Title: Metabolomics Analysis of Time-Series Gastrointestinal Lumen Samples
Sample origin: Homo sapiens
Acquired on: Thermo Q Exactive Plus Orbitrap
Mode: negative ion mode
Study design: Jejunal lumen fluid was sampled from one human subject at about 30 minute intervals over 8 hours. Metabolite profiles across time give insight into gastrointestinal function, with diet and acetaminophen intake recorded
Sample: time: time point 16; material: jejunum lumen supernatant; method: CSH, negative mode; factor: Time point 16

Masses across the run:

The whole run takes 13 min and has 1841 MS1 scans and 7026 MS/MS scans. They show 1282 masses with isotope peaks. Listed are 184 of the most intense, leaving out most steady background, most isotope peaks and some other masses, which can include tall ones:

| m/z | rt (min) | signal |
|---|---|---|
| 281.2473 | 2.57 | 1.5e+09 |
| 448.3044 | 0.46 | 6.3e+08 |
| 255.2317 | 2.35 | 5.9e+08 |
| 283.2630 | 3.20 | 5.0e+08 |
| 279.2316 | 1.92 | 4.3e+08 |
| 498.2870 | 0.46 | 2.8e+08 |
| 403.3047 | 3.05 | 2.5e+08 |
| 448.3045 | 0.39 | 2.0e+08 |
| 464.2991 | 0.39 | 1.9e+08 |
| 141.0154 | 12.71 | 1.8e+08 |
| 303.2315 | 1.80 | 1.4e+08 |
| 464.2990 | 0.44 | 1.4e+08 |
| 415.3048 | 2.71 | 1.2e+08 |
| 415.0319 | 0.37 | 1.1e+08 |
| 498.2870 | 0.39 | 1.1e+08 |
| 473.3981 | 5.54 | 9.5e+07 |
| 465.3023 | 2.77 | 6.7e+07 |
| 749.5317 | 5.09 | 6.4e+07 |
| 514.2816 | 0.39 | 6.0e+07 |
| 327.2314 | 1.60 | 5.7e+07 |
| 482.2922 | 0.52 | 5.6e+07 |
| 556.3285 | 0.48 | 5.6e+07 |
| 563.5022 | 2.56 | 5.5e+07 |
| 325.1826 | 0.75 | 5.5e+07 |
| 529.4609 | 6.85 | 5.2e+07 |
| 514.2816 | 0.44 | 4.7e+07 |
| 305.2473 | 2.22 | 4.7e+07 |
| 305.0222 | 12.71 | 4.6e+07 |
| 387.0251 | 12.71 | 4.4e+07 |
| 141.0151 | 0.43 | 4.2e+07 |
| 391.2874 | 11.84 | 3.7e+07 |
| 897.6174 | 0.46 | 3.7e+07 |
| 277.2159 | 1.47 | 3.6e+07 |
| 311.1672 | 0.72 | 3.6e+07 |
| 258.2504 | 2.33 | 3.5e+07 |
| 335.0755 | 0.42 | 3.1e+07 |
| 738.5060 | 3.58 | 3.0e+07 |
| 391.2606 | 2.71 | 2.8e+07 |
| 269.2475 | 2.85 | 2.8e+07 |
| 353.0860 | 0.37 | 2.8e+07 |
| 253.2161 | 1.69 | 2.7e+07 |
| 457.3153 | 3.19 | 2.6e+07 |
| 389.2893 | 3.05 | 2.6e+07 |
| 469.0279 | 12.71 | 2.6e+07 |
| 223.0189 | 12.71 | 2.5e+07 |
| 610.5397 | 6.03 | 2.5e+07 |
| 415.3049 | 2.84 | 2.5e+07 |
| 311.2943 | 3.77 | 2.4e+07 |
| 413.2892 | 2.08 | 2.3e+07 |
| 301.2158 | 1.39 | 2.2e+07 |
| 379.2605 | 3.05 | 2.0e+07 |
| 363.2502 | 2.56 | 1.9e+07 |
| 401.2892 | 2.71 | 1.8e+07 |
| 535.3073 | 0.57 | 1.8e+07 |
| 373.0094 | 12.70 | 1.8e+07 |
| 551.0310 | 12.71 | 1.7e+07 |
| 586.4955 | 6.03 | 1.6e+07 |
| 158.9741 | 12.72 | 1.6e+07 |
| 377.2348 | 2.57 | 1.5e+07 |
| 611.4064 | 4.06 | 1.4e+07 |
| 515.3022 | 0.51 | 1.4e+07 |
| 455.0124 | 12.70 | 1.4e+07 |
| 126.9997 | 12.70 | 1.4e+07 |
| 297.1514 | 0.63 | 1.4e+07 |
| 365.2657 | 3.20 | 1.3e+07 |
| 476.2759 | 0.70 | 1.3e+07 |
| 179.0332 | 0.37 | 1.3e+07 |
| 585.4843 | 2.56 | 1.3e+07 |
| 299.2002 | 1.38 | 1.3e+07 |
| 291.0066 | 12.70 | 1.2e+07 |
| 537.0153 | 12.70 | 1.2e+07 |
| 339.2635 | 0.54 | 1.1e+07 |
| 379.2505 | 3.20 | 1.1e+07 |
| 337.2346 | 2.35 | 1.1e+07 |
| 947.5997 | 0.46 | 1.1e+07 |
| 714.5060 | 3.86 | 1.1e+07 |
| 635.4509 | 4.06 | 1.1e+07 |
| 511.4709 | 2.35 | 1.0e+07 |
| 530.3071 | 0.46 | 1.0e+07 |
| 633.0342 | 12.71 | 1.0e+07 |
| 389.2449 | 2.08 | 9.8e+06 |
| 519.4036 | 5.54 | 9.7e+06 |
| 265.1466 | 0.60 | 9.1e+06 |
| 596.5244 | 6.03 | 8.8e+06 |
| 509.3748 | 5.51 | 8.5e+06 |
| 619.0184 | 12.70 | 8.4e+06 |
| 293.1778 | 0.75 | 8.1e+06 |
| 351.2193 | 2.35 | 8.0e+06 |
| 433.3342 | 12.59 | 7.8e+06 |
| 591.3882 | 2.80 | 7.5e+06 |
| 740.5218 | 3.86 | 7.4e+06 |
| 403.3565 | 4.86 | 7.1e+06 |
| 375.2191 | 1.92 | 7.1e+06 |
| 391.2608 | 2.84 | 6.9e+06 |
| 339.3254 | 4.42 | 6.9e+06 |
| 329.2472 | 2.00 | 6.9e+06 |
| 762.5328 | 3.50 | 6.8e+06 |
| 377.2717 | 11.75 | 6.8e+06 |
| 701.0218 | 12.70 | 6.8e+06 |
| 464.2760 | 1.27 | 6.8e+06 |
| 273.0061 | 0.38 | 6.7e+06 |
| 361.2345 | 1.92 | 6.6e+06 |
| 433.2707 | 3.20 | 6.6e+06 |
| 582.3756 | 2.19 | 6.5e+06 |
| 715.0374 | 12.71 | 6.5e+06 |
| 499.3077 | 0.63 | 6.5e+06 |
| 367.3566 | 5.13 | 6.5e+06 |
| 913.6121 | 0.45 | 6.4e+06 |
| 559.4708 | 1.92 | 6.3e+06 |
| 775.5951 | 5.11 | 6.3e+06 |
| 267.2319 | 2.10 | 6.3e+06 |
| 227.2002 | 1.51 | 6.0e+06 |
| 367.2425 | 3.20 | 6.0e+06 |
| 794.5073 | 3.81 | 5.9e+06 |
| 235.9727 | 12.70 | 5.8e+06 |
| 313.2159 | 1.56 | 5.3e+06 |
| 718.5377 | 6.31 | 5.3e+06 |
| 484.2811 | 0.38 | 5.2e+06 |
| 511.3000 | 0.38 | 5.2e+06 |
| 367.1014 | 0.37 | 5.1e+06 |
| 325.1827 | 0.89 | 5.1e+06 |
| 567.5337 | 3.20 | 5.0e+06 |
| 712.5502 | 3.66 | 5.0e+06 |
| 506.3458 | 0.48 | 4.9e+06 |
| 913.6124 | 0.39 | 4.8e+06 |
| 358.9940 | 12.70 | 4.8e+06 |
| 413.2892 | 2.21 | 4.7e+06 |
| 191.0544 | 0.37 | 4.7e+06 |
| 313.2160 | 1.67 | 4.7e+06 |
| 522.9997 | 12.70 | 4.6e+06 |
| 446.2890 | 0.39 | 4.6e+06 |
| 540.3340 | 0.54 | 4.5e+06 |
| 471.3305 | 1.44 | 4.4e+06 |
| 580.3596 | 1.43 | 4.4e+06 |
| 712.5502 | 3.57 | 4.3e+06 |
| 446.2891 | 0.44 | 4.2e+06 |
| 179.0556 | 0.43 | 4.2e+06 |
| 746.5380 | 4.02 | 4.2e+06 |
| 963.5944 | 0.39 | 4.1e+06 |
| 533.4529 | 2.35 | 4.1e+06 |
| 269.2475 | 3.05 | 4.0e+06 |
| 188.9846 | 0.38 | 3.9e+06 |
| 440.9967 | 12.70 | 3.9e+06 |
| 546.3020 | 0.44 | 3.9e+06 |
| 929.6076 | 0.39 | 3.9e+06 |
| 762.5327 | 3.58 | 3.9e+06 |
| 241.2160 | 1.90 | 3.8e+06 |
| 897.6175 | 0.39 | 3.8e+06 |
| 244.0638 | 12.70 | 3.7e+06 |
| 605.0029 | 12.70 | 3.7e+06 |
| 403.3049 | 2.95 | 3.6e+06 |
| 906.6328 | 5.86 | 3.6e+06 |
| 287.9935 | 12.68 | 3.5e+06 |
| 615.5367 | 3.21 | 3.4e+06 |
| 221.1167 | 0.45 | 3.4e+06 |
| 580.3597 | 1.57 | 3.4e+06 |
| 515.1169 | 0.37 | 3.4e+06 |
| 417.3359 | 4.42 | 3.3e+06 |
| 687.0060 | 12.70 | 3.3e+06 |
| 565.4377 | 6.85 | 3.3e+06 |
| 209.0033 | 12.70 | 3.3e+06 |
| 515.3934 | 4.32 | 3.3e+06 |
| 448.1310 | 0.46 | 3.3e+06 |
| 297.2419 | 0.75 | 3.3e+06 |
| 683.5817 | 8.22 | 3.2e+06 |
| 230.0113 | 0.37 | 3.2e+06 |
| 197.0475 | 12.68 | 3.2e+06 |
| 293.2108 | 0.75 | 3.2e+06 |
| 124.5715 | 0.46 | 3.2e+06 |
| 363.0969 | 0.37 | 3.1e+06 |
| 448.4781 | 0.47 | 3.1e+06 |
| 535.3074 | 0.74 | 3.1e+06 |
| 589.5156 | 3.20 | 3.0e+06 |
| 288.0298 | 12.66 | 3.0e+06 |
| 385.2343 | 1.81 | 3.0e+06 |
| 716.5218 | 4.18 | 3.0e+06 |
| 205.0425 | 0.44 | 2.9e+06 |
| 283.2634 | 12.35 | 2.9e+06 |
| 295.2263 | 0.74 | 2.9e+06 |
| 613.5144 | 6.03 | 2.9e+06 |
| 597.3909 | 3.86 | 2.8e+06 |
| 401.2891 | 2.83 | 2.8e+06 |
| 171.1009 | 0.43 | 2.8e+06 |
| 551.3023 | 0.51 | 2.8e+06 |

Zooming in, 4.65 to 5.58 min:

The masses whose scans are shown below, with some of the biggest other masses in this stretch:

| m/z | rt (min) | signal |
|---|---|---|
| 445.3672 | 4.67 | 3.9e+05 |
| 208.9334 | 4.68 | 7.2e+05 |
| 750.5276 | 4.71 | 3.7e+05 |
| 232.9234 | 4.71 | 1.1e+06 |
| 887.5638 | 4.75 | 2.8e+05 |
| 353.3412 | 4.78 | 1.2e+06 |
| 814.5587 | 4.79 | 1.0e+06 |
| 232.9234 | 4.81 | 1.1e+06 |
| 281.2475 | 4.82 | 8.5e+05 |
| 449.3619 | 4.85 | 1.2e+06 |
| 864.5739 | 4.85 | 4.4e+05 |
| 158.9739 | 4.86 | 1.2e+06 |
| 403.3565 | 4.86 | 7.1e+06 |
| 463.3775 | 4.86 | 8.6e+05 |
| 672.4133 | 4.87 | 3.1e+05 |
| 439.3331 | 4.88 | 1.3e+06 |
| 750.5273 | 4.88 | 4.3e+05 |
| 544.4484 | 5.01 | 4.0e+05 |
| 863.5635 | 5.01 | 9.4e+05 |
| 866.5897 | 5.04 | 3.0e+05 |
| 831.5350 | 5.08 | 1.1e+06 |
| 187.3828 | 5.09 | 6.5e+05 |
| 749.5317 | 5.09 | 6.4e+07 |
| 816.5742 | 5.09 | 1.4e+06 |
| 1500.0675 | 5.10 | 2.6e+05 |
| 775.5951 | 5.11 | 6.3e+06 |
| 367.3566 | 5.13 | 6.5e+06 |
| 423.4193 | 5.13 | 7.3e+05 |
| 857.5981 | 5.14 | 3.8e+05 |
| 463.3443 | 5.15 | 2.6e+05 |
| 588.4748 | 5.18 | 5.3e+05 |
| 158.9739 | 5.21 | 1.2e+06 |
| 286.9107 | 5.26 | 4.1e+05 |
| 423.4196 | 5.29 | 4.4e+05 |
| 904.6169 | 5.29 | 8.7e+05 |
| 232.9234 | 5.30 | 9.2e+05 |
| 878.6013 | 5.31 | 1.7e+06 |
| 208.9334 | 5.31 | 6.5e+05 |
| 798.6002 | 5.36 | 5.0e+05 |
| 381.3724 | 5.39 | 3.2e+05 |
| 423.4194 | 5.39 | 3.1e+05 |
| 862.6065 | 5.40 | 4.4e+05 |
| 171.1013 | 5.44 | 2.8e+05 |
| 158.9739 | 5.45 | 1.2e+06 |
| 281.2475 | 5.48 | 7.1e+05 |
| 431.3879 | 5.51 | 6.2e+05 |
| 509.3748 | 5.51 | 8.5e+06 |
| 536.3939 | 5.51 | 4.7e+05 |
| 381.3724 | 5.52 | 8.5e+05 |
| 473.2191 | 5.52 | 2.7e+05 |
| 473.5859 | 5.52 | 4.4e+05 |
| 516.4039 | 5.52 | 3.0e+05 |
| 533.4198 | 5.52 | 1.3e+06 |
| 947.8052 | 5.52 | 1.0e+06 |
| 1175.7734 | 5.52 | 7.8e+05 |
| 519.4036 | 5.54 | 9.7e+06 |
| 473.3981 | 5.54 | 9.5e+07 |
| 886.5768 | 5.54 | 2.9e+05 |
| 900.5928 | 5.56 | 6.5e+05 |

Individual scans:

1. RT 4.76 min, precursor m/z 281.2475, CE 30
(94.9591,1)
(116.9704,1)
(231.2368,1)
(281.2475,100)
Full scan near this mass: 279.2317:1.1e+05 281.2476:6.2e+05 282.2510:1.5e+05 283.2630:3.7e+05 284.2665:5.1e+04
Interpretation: Best ion formula, uncertain: C18H33O2-.

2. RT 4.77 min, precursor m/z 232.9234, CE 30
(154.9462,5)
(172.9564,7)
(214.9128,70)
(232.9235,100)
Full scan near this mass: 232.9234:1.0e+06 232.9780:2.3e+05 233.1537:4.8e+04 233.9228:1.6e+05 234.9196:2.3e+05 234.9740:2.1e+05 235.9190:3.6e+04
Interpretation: Likely inorganic or metal-containing ion.

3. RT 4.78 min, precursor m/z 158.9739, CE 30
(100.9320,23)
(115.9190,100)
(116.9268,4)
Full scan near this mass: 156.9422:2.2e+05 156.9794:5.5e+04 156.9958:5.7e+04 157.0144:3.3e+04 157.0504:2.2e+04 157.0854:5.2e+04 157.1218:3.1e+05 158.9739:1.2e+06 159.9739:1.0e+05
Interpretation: Likely inorganic or metal-containing ion.

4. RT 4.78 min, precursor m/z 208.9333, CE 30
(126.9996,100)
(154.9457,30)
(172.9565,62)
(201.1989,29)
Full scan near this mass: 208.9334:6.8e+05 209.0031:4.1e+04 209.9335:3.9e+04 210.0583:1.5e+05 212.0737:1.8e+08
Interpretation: Losses from the precursor: HCl to 172.9565. Best ion formula, uncertain: C7H4Cl3O-. A better scan would help confirm this. Much of the strong signal is not assigned to this ion.

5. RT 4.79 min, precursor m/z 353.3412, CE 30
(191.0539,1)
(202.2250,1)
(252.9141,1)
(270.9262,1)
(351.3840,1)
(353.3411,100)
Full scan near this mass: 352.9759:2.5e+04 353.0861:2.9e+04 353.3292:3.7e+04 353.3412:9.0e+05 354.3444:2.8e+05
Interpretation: Best ion formula, uncertain: C23H45O2-.

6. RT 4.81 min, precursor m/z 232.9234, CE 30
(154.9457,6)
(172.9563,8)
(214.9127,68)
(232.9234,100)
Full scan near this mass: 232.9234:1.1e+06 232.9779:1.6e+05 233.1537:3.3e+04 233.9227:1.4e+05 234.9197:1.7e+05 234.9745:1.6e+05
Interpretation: Likely inorganic or metal-containing ion.

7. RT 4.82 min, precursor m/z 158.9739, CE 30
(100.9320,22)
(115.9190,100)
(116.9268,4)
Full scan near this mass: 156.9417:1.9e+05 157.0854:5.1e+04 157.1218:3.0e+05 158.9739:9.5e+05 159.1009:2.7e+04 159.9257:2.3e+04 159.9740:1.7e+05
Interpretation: Likely inorganic or metal-containing ion.

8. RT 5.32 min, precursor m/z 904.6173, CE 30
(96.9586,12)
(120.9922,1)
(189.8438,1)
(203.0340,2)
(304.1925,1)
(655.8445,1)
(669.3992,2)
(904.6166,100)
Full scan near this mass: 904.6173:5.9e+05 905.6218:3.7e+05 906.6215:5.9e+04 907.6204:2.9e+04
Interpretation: Probably SHexCer 42:2;O3, C48H91NO12S, as [M-H]-.

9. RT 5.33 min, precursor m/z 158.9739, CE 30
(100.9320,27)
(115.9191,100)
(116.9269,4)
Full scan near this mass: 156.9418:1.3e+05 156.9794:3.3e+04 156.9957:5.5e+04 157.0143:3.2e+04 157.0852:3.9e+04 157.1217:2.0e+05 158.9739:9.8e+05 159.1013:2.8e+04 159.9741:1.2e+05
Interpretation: Likely inorganic or metal-containing ion.

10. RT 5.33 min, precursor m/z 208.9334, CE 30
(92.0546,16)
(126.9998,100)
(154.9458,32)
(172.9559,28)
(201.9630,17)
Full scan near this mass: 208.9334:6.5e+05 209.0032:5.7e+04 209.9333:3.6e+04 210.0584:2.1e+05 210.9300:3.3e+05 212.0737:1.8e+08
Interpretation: Likely inorganic or metal-containing ion. A better scan would help confirm this.

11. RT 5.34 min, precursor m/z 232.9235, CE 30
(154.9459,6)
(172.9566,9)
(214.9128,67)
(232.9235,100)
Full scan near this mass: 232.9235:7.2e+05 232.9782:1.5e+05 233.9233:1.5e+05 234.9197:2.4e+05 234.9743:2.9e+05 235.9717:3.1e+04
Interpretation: Likely inorganic or metal-containing ion.

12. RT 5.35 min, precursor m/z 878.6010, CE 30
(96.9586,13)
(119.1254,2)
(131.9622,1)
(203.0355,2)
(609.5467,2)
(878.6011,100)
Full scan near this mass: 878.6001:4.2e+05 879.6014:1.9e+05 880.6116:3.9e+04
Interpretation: Ion C46H88NO12S-, likely [M-H]- of C46H89NO12S; structure open.

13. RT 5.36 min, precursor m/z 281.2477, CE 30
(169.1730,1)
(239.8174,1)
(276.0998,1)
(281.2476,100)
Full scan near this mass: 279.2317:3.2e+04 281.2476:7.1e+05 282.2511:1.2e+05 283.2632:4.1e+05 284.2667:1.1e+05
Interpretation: The ion is C18H33O2-. May be an in-source fragment.

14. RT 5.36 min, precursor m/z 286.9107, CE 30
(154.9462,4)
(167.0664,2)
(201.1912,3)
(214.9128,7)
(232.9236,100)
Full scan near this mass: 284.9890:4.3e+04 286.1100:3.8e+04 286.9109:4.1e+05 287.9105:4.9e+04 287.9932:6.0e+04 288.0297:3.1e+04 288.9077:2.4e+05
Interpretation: Likely inorganic or metal-containing ion. A better scan would help confirm this.

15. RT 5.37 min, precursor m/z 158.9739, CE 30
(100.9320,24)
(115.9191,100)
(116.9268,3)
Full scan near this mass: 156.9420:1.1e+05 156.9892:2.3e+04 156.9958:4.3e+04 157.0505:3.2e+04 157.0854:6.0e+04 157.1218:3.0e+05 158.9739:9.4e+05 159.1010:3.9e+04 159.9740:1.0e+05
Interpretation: Likely inorganic or metal-containing ion.

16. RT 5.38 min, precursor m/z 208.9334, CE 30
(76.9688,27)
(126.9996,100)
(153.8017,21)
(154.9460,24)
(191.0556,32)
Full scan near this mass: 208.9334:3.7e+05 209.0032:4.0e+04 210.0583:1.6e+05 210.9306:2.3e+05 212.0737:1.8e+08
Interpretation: Likely inorganic or metal-containing ion. A better scan would help confirm this.

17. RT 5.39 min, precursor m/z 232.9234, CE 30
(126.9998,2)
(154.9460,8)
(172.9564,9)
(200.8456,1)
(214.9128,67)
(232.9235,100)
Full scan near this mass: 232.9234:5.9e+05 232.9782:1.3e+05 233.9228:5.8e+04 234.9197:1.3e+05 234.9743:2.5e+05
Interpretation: Likely inorganic or metal-containing ion.

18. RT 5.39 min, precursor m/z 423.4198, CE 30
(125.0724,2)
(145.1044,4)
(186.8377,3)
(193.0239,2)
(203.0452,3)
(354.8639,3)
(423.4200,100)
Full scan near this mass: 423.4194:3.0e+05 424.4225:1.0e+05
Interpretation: Best ion formula, uncertain: C28H55O2-.

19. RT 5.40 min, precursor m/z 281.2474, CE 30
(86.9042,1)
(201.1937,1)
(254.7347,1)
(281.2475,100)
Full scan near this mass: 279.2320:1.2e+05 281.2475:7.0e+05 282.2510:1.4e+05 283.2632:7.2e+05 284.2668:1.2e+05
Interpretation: Best ion formula, uncertain: C18H33O2-. May be an in-source fragment.

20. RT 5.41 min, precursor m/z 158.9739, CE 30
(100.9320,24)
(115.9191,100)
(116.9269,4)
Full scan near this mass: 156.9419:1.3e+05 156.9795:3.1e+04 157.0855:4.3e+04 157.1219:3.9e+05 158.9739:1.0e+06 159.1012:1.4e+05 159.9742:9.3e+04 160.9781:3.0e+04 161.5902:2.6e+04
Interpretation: Likely inorganic or metal-containing ion.

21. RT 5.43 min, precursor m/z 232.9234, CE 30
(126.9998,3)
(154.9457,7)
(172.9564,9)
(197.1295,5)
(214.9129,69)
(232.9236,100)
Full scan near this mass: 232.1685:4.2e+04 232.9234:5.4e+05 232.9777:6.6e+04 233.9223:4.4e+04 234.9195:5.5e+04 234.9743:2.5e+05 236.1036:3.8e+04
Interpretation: Likely inorganic or metal-containing ion.

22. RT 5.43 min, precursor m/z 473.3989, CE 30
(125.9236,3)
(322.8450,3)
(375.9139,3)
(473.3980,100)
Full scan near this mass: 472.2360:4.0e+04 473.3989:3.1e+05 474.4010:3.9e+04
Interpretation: Best ion formula, uncertain: C31H53O3-. A better scan would help confirm this.

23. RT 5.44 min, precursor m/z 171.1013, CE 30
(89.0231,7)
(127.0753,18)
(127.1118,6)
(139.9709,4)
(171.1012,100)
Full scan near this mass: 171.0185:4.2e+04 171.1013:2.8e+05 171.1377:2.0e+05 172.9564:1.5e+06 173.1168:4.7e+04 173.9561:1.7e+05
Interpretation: Losses from the precursor: CO2 to 127.1118. Best ion formula, uncertain: C9H15O3-.

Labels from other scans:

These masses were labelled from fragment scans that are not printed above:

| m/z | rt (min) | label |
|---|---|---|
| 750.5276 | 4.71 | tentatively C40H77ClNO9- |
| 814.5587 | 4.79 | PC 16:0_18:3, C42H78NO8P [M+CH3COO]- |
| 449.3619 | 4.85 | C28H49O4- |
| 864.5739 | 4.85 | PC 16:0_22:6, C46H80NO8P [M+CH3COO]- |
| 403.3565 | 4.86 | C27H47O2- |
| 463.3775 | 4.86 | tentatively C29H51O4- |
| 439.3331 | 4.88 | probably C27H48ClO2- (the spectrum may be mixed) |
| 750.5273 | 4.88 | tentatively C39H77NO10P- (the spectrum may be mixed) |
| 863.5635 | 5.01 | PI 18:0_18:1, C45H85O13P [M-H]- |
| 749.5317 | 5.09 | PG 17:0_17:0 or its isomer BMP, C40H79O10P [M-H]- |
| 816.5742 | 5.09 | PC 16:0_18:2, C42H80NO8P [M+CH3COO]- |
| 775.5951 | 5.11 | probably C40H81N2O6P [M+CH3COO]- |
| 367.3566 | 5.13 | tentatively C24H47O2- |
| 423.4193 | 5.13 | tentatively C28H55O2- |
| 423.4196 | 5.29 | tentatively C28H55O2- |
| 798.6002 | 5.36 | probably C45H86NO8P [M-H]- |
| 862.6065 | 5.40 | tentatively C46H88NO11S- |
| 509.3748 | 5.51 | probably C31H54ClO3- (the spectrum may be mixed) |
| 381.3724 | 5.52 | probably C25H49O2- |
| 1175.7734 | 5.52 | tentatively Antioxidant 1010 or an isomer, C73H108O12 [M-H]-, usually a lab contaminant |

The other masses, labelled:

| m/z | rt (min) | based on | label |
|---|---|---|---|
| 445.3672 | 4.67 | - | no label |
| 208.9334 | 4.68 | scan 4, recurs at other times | tentatively C7H4Cl3O- (the spectrum may be mixed) (perhaps background, or a peak's tail) |
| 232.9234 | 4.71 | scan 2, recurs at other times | probably an inorganic or metal-containing ion (perhaps background, or a peak's tail) |
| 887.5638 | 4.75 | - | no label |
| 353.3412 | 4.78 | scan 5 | tentatively C23H45O2- |
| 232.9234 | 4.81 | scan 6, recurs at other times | probably an inorganic or metal-containing ion (perhaps background, or a peak's tail) |
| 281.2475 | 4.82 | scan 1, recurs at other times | tentatively C18H33O2- (perhaps background, or a peak's tail) |
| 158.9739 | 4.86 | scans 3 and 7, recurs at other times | probably an inorganic or metal-containing ion (perhaps background, or a peak's tail) |
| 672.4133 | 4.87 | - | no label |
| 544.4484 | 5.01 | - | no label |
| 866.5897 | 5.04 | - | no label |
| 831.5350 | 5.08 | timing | probably [M-H+CH3COONa]- of the molecule that gives 749.5317 (PG 17:0_17:0 or its isomer BMP) |
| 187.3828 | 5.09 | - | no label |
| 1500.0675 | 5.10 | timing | probably [2M-H]- of the molecule that gives 749.5317 (PG 17:0_17:0 or its isomer BMP) |
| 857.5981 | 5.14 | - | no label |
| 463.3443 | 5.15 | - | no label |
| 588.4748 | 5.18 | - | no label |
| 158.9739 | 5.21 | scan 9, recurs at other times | probably an inorganic or metal-containing ion (perhaps background, or a peak's tail) |
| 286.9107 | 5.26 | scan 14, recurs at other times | probably an inorganic or metal-containing ion (perhaps background, or a peak's tail) |
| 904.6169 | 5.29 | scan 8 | likely SHexCer 42:2;O3, C48H91NO12S [M-H]- |
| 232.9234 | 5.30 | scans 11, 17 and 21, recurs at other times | probably an inorganic or metal-containing ion (perhaps background, or a peak's tail) |
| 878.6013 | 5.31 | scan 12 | probably C46H89NO12S [M-H]- |
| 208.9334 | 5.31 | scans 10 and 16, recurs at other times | probably an inorganic or metal-containing ion (perhaps background, or a peak's tail) |
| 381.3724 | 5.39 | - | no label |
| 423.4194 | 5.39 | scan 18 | tentatively C28H55O2- |
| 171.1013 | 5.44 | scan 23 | tentatively C9H15O3- |
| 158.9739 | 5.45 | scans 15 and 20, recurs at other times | probably an inorganic or metal-containing ion (perhaps background, or a peak's tail) |
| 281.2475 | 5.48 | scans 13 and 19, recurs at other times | probably C18H33O2- (perhaps background, or a peak's tail) |
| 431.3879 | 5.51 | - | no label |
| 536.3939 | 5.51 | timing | probably [M+NO3]- of the molecule that gives 509.3748 (C31H54O3) |
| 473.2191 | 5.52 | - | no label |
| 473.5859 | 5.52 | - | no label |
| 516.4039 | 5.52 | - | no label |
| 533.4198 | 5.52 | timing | probably [M+CH3COO]- of the molecule that gives 473.3981 (tentatively C31H54O3) |
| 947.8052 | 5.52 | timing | probably [2M-H]- of the molecule that gives 473.3981 (tentatively C31H54O3) |
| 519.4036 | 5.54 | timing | probably [M+HCOO]- of the molecule that gives 473.3981 (tentatively C31H54O3) |
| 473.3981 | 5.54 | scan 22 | tentatively C31H53O3-, which with 519.4036, 533.4198 and 947.8052 fits [M-H]- of C31H54O3 |
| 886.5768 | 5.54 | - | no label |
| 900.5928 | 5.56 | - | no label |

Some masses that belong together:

- At 5.09 min, 3 masses probably come from one molecule, PG 17:0_17:0 or its isomer BMP (C40H79O10P): 749.5317 [M-H]-, 831.5350 [M-H+CH3COONa]- and 1500.0675 [2M-H]-.
- At 5.51 min, 2 masses probably come from one molecule, C31H54O3: 509.3748 [M+Cl]- and 536.3939 [M+NO3]-.
- At 5.54 min, 4 masses probably come from one molecule, C31H54O3: 473.3981 [M-H]-, 519.4036 [M+HCOO]-, 533.4198 [M+CH3COO]- and 947.8052 [2M-H]-.